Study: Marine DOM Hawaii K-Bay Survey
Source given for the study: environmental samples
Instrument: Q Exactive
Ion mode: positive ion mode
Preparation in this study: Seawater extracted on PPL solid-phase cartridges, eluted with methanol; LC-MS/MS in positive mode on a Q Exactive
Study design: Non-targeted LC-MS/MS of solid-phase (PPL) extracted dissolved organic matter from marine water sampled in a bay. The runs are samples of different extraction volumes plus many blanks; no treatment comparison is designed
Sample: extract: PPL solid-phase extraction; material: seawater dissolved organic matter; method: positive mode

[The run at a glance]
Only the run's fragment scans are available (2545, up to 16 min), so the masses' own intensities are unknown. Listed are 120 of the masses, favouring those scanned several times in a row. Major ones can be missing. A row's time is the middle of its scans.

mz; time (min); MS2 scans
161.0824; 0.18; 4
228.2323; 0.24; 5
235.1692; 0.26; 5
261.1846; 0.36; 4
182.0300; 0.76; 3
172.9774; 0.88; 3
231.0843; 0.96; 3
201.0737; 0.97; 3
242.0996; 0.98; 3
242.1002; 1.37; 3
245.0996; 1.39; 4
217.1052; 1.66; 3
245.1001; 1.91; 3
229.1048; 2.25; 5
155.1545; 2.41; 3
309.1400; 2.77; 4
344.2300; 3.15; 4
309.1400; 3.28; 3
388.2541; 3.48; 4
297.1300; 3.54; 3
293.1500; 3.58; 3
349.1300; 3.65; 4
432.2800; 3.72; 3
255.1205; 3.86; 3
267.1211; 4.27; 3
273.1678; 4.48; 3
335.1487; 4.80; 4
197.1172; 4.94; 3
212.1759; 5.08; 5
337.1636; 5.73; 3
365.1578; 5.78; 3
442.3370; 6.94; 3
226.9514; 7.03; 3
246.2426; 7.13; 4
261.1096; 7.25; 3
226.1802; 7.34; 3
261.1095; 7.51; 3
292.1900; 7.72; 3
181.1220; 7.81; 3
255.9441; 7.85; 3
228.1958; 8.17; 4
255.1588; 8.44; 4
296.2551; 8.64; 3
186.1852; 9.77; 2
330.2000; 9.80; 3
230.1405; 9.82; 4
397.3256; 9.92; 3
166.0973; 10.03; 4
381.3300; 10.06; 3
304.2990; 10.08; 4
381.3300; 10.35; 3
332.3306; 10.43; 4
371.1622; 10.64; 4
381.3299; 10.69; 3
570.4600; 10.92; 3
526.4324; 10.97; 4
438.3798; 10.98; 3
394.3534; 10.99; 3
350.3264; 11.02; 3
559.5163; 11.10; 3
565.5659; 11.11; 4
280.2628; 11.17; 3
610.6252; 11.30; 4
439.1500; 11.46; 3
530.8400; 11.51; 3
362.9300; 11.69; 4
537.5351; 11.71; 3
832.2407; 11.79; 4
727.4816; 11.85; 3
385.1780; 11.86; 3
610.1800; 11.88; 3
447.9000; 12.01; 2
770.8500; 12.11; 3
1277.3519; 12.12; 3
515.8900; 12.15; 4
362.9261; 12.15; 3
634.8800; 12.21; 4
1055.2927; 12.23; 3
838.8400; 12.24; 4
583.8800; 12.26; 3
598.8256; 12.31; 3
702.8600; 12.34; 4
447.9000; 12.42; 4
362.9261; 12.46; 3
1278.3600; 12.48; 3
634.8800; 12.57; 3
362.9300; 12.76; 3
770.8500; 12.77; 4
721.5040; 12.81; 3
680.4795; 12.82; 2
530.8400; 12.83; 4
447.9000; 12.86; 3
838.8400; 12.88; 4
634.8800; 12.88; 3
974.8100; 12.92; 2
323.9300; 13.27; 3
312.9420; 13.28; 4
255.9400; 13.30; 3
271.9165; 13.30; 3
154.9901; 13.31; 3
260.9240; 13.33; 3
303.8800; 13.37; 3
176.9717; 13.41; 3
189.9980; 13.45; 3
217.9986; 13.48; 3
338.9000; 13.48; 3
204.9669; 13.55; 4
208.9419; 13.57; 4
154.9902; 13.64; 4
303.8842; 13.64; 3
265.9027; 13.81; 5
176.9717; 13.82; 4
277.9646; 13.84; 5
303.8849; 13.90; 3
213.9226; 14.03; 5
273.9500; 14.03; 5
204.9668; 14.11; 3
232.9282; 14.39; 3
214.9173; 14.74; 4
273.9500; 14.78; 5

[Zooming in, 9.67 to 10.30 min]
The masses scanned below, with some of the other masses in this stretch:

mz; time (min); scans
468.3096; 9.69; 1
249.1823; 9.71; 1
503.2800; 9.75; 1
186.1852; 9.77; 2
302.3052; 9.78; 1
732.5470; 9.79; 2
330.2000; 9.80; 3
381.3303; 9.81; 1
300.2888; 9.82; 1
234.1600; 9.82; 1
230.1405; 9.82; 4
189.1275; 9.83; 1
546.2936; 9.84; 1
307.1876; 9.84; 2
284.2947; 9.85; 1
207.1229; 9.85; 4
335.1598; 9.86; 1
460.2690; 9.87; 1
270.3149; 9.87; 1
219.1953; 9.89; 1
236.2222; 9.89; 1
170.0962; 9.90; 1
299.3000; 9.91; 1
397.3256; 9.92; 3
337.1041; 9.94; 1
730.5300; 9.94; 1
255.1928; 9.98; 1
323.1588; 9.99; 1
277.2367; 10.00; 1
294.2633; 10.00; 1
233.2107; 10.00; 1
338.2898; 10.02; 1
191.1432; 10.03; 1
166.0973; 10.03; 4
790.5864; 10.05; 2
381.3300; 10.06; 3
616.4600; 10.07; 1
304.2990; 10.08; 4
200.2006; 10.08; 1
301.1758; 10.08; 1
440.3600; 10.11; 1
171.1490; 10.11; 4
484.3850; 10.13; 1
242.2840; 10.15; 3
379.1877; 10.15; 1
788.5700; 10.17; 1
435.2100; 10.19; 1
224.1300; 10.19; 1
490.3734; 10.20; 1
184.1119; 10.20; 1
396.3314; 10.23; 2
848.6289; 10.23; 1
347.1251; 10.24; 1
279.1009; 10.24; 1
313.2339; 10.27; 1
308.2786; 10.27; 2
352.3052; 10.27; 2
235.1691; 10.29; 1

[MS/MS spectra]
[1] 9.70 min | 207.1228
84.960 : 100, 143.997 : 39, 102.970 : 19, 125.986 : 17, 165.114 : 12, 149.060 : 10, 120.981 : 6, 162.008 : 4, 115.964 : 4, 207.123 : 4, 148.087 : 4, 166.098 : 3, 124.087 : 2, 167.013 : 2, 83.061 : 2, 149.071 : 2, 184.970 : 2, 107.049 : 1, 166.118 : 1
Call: Tentative composition C10H15N4O+. This spectrum alone may not be enough to confirm it. Much of the strong signal is not assigned to this ion.

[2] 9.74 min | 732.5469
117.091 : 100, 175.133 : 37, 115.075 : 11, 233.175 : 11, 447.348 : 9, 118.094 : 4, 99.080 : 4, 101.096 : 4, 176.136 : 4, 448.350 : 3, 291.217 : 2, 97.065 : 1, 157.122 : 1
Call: [M+NH4]+ of C36H74O13, probably PPG (12), CC(O)COC(C)COC(C)COC(C)COC(C)COC(C)COC(C)COC(C)COC(C)COC(C)COC(C)COC(C)CO.
Fragment ions: 99.080 C6H11O+ | 101.096 C6H13O+ | 115.075 C6H11O2+ | 117.091 C6H13O2+ | 175.133 C9H19O3+ | 233.175 C12H25O4+
Ranked candidates for C36H74O13 [M+NH4]+: PPG (12), CC(O)COC(C)COC(C)COC(C)COC(C)COC(C)COC(C)COC(C)COC(C)COC(C)COC(C)COC(C)CO (89%) | something else (11%)

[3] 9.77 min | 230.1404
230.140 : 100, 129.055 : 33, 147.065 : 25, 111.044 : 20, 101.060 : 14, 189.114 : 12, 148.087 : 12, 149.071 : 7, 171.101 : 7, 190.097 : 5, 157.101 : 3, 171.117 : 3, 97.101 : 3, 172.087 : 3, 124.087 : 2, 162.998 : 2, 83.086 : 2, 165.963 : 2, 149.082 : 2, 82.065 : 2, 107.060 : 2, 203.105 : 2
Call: Tentative composition C11H20NO4+.
Fragment ions: 82.065 C5H8N+ | 83.086 C6H11+ | 97.101 C7H13+ | 101.060 C5H9O2+ | 111.044 C6H7O2+ | 129.055 C6H9O3+ | 147.065 C6H11O4+ (loss of C5H9N) | 149.082 C6H13O4+ (loss of C5H7N) | 171.101 C9H15O3+ (loss of C2H5NO) | 230.140 C11H20NO4+ (precursor)

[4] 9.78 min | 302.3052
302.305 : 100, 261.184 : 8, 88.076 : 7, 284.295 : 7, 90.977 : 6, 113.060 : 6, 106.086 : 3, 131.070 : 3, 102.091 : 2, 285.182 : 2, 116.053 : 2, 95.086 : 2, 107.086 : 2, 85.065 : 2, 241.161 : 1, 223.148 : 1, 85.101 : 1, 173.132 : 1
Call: The ion is C18H40NO2+.

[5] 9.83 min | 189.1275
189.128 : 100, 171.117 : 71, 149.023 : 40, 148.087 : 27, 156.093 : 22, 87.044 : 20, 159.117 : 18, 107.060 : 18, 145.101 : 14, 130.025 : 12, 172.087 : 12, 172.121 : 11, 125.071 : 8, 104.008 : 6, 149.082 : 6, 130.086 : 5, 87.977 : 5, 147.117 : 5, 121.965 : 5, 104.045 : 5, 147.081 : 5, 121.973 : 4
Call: The ion is C13H17O+.

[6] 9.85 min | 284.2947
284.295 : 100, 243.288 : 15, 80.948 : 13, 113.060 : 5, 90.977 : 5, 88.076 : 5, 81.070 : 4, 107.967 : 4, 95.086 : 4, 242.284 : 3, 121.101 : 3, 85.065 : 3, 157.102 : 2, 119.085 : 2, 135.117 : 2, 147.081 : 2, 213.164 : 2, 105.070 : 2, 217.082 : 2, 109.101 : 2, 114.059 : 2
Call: Likely formula C18H37NO ([M+H]+, ion C18H38NO+).

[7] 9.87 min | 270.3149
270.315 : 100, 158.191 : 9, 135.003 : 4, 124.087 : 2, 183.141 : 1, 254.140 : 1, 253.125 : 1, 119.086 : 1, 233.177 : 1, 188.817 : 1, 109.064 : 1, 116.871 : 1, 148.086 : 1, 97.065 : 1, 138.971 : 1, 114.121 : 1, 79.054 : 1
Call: Tentative composition C18H40N+.

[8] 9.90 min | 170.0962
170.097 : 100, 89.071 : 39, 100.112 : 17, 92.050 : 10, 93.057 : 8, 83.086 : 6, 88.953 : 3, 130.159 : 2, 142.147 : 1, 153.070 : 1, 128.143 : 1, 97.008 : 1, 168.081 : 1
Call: The ion is C12H12N+.

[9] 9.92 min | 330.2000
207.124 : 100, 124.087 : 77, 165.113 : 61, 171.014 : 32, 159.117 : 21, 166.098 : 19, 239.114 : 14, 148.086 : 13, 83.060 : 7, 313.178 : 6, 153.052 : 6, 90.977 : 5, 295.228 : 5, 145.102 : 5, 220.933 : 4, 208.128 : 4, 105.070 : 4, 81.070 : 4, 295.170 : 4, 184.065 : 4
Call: No formula scored well. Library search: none.

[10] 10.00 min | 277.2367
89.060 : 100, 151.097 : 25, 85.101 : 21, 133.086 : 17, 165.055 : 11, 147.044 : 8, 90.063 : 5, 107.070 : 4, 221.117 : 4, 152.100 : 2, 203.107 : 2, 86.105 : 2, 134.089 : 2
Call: [M+H]+ of C15H32O4, probably 2-[2-(2-nonoxyethoxy)ethoxy]ethanol, CCCCCCCCCOCCOCCOCCO.
Fragment ions: 85.101 C6H13+ (*CCCCCC) | 107.070 C4H11O3+ (*OCCOCCO) | 151.097 C6H15O4+ (*OCCOCCOCCO)
Ranked candidates for C15H32O4 [M+H]+: 2-[2-(2-nonoxyethoxy)ethoxy]ethanol, CCCCCCCCCOCCOCCOCCO (73%) | 2-[2-[2-(2-methyloctoxy)ethoxy]ethoxy]ethanol, CCCCCCC(C)COCCOCCOCCO (3%) | something else (24%)

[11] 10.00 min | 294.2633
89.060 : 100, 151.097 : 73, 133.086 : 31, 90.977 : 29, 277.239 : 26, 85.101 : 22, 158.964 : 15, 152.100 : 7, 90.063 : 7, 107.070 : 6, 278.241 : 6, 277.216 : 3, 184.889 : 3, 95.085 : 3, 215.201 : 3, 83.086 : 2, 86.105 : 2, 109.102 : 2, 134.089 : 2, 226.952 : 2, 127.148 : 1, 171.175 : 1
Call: Elutes with scan 10, and together they fit one molecule, C15H32O4, as [M+H]+ there and [M+NH4]+ here. That would make the ion C15H36NO4+.
Fragment ions: 85.101 C6H13+ | 107.070 C4H11O3+ | 151.097 C6H15O4+ | 277.239 C15H33O4+ (loss of NH3)
Ranked candidates for C15H32O4 [M+NH4]+: 2-[2-(2-nonoxyethoxy)ethoxy]ethanol, CCCCCCCCCOCCOCCOCCO (49%) | 2-[2-[2-(7-methyloctoxy)ethoxy]ethoxy]ethanol, CC(C)CCCCCCOCCOCCOCCO (4%) | 2-[2-[2-(6-methyloctoxy)ethoxy]ethoxy]ethanol, CCC(C)CCCCCOCCOCCOCCO (4%) | something else (43%)

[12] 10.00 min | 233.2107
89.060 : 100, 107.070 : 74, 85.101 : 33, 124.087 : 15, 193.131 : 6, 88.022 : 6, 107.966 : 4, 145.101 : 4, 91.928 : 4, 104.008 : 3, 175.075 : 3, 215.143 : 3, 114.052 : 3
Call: Likely formula C13H28O3 ([M+H]+, ion C13H29O3+).
Fragment ions: 85.101 C6H13+ | 107.070 C4H11O3+
Ranked candidates for C13H28O3 [M+H]+: 2-(2-nonoxyethoxy)ethanol, CCCCCCCCCOCCOCCO (27%) | 2-[2-(7-methyloctoxy)ethoxy]ethanol, CC(C)CCCCCCOCCOCCO (10%) | something else (63%)

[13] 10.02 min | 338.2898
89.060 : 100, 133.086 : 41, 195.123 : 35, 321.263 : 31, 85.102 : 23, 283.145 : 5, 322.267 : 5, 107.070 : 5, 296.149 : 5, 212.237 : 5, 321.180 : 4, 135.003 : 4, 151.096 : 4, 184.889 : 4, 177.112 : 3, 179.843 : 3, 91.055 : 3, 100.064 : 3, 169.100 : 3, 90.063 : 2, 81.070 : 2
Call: Likely formula C17H36O5 ([M+NH4]+, ion C17H40NO5+).
Fragment ions: 85.102 C6H13+ | 107.070 C4H11O3+ | 195.123 C8H19O5+ | 212.237 C14H30N+ | 321.263 C17H37O5+ (loss of NH3)
Ranked candidates for C17H36O5 [M+NH4]+: 2-[2-[2-(2-nonoxyethoxy)ethoxy]ethoxy]ethanol, CCCCCCCCCOCCOCCOCCOCCO (34%) | 2-[2-[2-[2-(7-methyloctoxy)ethoxy]ethoxy]ethoxy]ethanol, CC(C)CCCCCCOCCOCCOCCOCCO (6%) | something else (60%)

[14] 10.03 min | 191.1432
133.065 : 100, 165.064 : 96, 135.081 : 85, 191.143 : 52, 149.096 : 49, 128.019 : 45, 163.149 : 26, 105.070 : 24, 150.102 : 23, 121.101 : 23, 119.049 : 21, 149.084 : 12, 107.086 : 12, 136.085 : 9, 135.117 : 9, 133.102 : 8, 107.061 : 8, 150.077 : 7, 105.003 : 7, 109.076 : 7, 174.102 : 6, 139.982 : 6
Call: The ion is C13H19O+.
Fragment ions: 105.070 C8H9+ (loss of C5H10O) | 107.086 C8H11+ (loss of C5H8O) | 119.049 C8H7O+ (loss of C5H12) | 121.101 C9H13+ (loss of C4H6O) | 133.065 C9H9O+ (loss of C4H10) | 133.102 C10H13+ (loss of C3H6O) | 135.081 C9H11O+ (loss of C4H8) | 135.117 C10H15+ (loss of C3H4O) | 149.096 C10H13O+ (loss of C3H6) | 163.149 C12H19+ (loss of CO) | 191.143 C13H19O+ (precursor)

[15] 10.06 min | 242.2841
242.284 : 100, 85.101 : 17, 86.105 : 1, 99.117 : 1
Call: The ion is C16H36N+. Likely class: Organonitrogen compounds.
Fragment ions: 85.101 C6H13+ | 242.284 C16H36N+ (precursor)

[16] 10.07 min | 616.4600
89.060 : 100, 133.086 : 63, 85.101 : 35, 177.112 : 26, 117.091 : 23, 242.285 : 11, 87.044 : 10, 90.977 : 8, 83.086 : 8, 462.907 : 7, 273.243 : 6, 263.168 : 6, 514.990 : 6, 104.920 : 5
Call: Tentatively CCCCCCCCCCOCCOCCOCCOCCOCCOCCOCCOCCOCCOCCO or a related isomer (C30H62O11, [M+NH4]+).
Fragment ions: 83.086 C6H11+ | 85.101 C6H13+ | 87.044 C4H7O2+ | 89.060 C4H9O2+ | 117.091 C6H13O2+ | 133.086 C6H13O3+ | 177.112 C8H17O4+ | 242.285 C16H36N+ | 273.243 C16H33O3+

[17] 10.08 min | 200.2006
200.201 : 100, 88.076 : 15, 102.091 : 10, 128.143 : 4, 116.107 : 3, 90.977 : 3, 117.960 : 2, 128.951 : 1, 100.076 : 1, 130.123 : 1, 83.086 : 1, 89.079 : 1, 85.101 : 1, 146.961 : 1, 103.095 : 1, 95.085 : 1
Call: Likely formula C12H25NO ([M+H]+, ion C12H26NO+).
Fragment ions: 83.086 C6H11+ | 85.101 C6H13+ | 88.076 C4H10NO+ | 100.076 C5H10NO+ | 102.091 C5H12NO+ (loss of C7H14) | 116.107 C6H14NO+ (loss of C6H12) | 128.143 C8H18N+ (loss of C4H8O) | 130.123 C7H16NO+ (loss of C5H10) | 200.201 C12H26NO+ (precursor)
Ranked candidates for C12H25NO [M+H]+: Dodecanamide, CCCCCCCCCCCC(N)=O (44%) | N,N-Dimethyldecanamide, CCCCCCCCCC(=O)N(C)C (5%) | something else (51%)

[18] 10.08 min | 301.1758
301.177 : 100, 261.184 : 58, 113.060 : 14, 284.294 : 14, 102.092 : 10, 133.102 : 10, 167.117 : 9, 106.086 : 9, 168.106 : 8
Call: Tentative composition C17H26NaO3+. Another ion of the same compound would help confirm this.
Fragment ions: 113.060 C6H9O2+ | 133.102 C10H13+ | 301.177 C17H26NaO3+ (precursor)

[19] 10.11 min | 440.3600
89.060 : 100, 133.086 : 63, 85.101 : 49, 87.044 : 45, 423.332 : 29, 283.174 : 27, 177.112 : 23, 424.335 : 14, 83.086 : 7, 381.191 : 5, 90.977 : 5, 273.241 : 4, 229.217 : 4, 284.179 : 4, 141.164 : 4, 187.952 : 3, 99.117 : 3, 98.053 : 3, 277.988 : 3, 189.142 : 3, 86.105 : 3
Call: Likely formula C22H46O7 ([M+NH4]+, ion C22H50NO7+).
Fragment ions: 83.086 C6H11+ | 85.101 C6H13+ | 87.044 C4H7O2+ | 89.060 C4H9O2+ | 133.086 C6H13O3+ | 177.112 C8H17O4+ | 229.217 C14H29O2+ | 283.174 C12H27O7+ | 423.332 C22H47O7+ (loss of NH3)
Ranked candidates for C22H46O7 [M+NH4]+: CCCCCCCCCCOCCOCCOCCOCCOCCOCCO (47%) | CC(C)CCCCCCCOCCOCCOCCOCCOCCOCCO (4%) | something else (49%)

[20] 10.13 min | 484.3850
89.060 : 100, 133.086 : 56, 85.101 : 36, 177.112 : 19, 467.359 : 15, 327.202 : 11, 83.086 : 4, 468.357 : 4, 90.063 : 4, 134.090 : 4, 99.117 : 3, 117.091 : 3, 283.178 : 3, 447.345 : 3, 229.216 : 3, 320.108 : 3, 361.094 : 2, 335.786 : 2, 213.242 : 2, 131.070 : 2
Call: Likely formula C24H50O8 ([M+NH4]+, ion C24H54NO8+).
Fragment ions: 83.086 C6H11+ | 85.101 C6H13+ | 89.060 C4H9O2+ | 133.086 C6H13O3+ | 177.112 C8H17O4+ | 327.202 C14H31O8+ | 467.359 C24H51O8+ (loss of NH3)
Ranked candidates for C24H50O8 [M+NH4]+: CCCCCCCCCCOCCOCCOCCOCCOCCOCCOCCO (50%) | something else (50%)

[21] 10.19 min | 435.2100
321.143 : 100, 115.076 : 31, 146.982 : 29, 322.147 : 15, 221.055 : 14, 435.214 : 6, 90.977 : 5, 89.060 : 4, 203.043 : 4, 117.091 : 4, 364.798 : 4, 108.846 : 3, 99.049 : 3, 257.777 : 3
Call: Likely formula C18H37O8P ([M+Na]+, ion C18H37NaO8P+). Likely class: Organic phosphoric acids and derivatives.
Fragment ions: 89.060 C4H9O2+ | 115.076 C6H11O2+ | 146.982 C2H5NaO4P+ | 221.055 C6H15NaO5P+ | 321.143 C12H27NaO6P+ | 435.214 C18H37NaO8P+ (precursor)
Ranked candidates for C18H37O8P [M+Na]+: bis(2-butoxyethyl) 2-(4-oxobutoxy)ethyl phosphate, CCCCOCCOP(=O)(OCCOCCCC)OCCOCCCC=O (11%) | CCCCOCCOP(=O)(OCCOCCCC)OCCOC(=O)CCC (in silico) (8%) | CCCCOCCOP(=O)(OCCOCCCC)OCCOC(=O)C(C)C (in silico) (3%) | something else (78%)

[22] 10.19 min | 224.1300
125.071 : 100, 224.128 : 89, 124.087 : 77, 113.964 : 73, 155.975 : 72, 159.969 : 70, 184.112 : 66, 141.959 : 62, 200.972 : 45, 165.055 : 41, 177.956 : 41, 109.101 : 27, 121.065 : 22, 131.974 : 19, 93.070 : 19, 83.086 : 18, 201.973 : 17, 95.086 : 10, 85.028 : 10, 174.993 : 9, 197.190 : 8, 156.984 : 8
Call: No formula scored well. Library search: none.

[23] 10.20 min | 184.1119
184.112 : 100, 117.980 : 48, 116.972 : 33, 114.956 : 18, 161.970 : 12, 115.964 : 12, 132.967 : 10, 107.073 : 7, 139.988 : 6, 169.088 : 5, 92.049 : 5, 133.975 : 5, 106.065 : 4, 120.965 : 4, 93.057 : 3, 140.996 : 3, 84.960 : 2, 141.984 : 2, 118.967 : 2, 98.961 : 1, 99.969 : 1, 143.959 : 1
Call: Reads as inorganic or metal-containing ion.

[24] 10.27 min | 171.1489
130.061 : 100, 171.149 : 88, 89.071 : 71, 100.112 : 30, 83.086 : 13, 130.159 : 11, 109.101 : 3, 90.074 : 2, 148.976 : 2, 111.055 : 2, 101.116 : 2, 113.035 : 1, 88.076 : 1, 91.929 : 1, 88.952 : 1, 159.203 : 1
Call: Likely formula C9H18N2O ([M+H]+, ion C9H19N2O+).
Fragment ions: 83.086 C6H11+ (loss of C3H8N2O) | 89.071 C3H9N2O+ (loss of C6H10) | 100.112 C6H14N+ (loss of C3H5NO) | 171.149 C9H19N2O+ (precursor)
Ranked candidates for C9H18N2O [M+H]+: 2-amino-N-cyclohexylpropanamide, CC(N)C(=O)NC1CCCCC1 (25%) | 1-Cyclohexyl-3-ethylurea, CCNC(=O)NC1CCCCC1 (12%) | something else (63%)

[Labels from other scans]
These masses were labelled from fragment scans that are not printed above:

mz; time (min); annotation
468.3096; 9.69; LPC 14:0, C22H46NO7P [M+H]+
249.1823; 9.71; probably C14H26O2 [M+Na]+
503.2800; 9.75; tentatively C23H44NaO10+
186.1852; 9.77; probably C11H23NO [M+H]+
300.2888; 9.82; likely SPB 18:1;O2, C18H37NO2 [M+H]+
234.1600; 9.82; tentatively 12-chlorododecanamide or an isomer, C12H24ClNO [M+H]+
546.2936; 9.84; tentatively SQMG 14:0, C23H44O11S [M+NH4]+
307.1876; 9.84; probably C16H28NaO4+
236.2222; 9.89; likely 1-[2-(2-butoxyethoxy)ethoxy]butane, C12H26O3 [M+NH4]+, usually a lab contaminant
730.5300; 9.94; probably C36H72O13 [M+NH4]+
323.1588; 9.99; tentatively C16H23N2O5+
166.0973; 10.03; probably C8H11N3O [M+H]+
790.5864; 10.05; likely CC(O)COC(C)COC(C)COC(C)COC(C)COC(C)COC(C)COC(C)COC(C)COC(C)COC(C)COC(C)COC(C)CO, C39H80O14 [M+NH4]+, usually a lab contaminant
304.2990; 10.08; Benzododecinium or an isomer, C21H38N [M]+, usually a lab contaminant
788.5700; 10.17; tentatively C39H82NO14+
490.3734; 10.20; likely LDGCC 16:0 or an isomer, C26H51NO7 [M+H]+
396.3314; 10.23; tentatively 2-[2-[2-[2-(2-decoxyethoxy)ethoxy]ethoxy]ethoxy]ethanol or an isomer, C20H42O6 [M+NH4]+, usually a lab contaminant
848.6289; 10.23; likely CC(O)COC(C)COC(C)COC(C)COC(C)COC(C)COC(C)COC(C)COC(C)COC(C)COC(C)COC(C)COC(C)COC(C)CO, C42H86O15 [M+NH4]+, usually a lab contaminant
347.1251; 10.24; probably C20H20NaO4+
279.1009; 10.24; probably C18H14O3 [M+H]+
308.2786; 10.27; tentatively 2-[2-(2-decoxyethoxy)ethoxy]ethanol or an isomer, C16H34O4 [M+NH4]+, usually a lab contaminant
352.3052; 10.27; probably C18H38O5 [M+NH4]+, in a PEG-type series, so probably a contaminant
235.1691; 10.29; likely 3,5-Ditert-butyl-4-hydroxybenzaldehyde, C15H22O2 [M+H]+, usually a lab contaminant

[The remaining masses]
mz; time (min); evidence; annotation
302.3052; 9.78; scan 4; probably C18H40NO2+
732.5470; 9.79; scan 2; likely PPG (12), C36H74O13 [M+NH4]+, usually a lab contaminant
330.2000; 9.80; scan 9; unassigned
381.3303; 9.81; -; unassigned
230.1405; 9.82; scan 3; tentatively C11H20NO4+
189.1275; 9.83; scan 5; probably C13H17O+
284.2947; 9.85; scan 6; probably C18H37NO [M+H]+
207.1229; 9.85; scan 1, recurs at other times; tentatively C10H15N4O+ (the spectrum may be mixed) (perhaps background, or a peak's tail)
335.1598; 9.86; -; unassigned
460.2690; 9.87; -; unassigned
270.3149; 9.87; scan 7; tentatively C18H40N+
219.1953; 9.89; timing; probably [M+H]+ of the molecule that gives 236.2222 (likely 1-[2-(2-butoxyethoxy)ethoxy]butane), usually a lab contaminant
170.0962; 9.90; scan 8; probably C12H12N+
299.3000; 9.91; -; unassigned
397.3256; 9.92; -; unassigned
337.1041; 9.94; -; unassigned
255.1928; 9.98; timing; probably [M+Na]+ of the molecule that gives 233.2107 (C13H28O3)
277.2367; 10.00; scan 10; likely 2-[2-(2-nonoxyethoxy)ethoxy]ethanol, C15H32O4 [M+H]+, usually a lab contaminant
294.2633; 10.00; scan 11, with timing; probably [M+NH4]+ of the molecule that gives 277.2367 (likely 2-[2-(2-nonoxyethoxy)ethoxy]ethanol), usually a lab contaminant
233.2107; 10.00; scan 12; probably C13H28O3 [M+H]+
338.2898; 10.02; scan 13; probably C17H36O5 [M+NH4]+
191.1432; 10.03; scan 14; C13H19O+
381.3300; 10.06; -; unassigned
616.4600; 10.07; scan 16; tentatively CCCCCCCCCCOCCOCCOCCOCCOCCOCCOCCOCCOCCOCCO or an isomer, C30H62O11 [M+NH4]+, usually a lab contaminant
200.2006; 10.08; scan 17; probably C12H25NO [M+H]+
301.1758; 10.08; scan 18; tentatively C17H26NaO3+
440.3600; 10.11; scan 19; probably C22H46O7 [M+NH4]+, in a PEG-type series, so probably a contaminant
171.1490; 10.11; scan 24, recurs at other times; probably C9H18N2O [M+H]+ (perhaps background, or a peak's tail)
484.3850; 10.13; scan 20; probably C24H50O8 [M+NH4]+, in a PEG-type series, so probably a contaminant
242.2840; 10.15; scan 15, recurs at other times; C16H36N+ (perhaps background, or a peak's tail)
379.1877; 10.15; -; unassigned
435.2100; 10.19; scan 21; probably C18H37O8P [M+Na]+
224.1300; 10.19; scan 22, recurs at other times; unassigned (perhaps background, or a peak's tail)
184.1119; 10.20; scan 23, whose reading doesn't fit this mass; unassigned
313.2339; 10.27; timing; probably [M+Na]+ of the molecule that gives 308.2786 (tentatively 2-[2-(2-decoxyethoxy)ethoxy]ethanol or an isomer), usually a lab contaminant

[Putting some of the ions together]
- At 9.89 min, 2 masses probably come from one molecule, likely 1-[2-(2-butoxyethoxy)ethoxy]butane (C12H26O3), usually a lab contaminant: 236.2222 [M+NH4]+ and 219.1953 [M+H]+.
- At 10.00 min, 2 masses probably come from one molecule, likely 2-[2-(2-nonoxyethoxy)ethoxy]ethanol (C15H32O4), usually a lab contaminant: 277.2367 [M+H]+ and 294.2633 [M+NH4]+.
- At 10.00 min, 2 masses probably come from one molecule, C13H28O3: 233.2107 [M+H]+ and 255.1928 [M+Na]+.
- At 10.27 min, 2 masses probably come from one molecule, tentatively 2-[2-(2-decoxyethoxy)ethoxy]ethanol or an isomer (C16H34O4), usually a lab contaminant: 308.2786 [M+NH4]+ and 313.2339 [M+Na]+.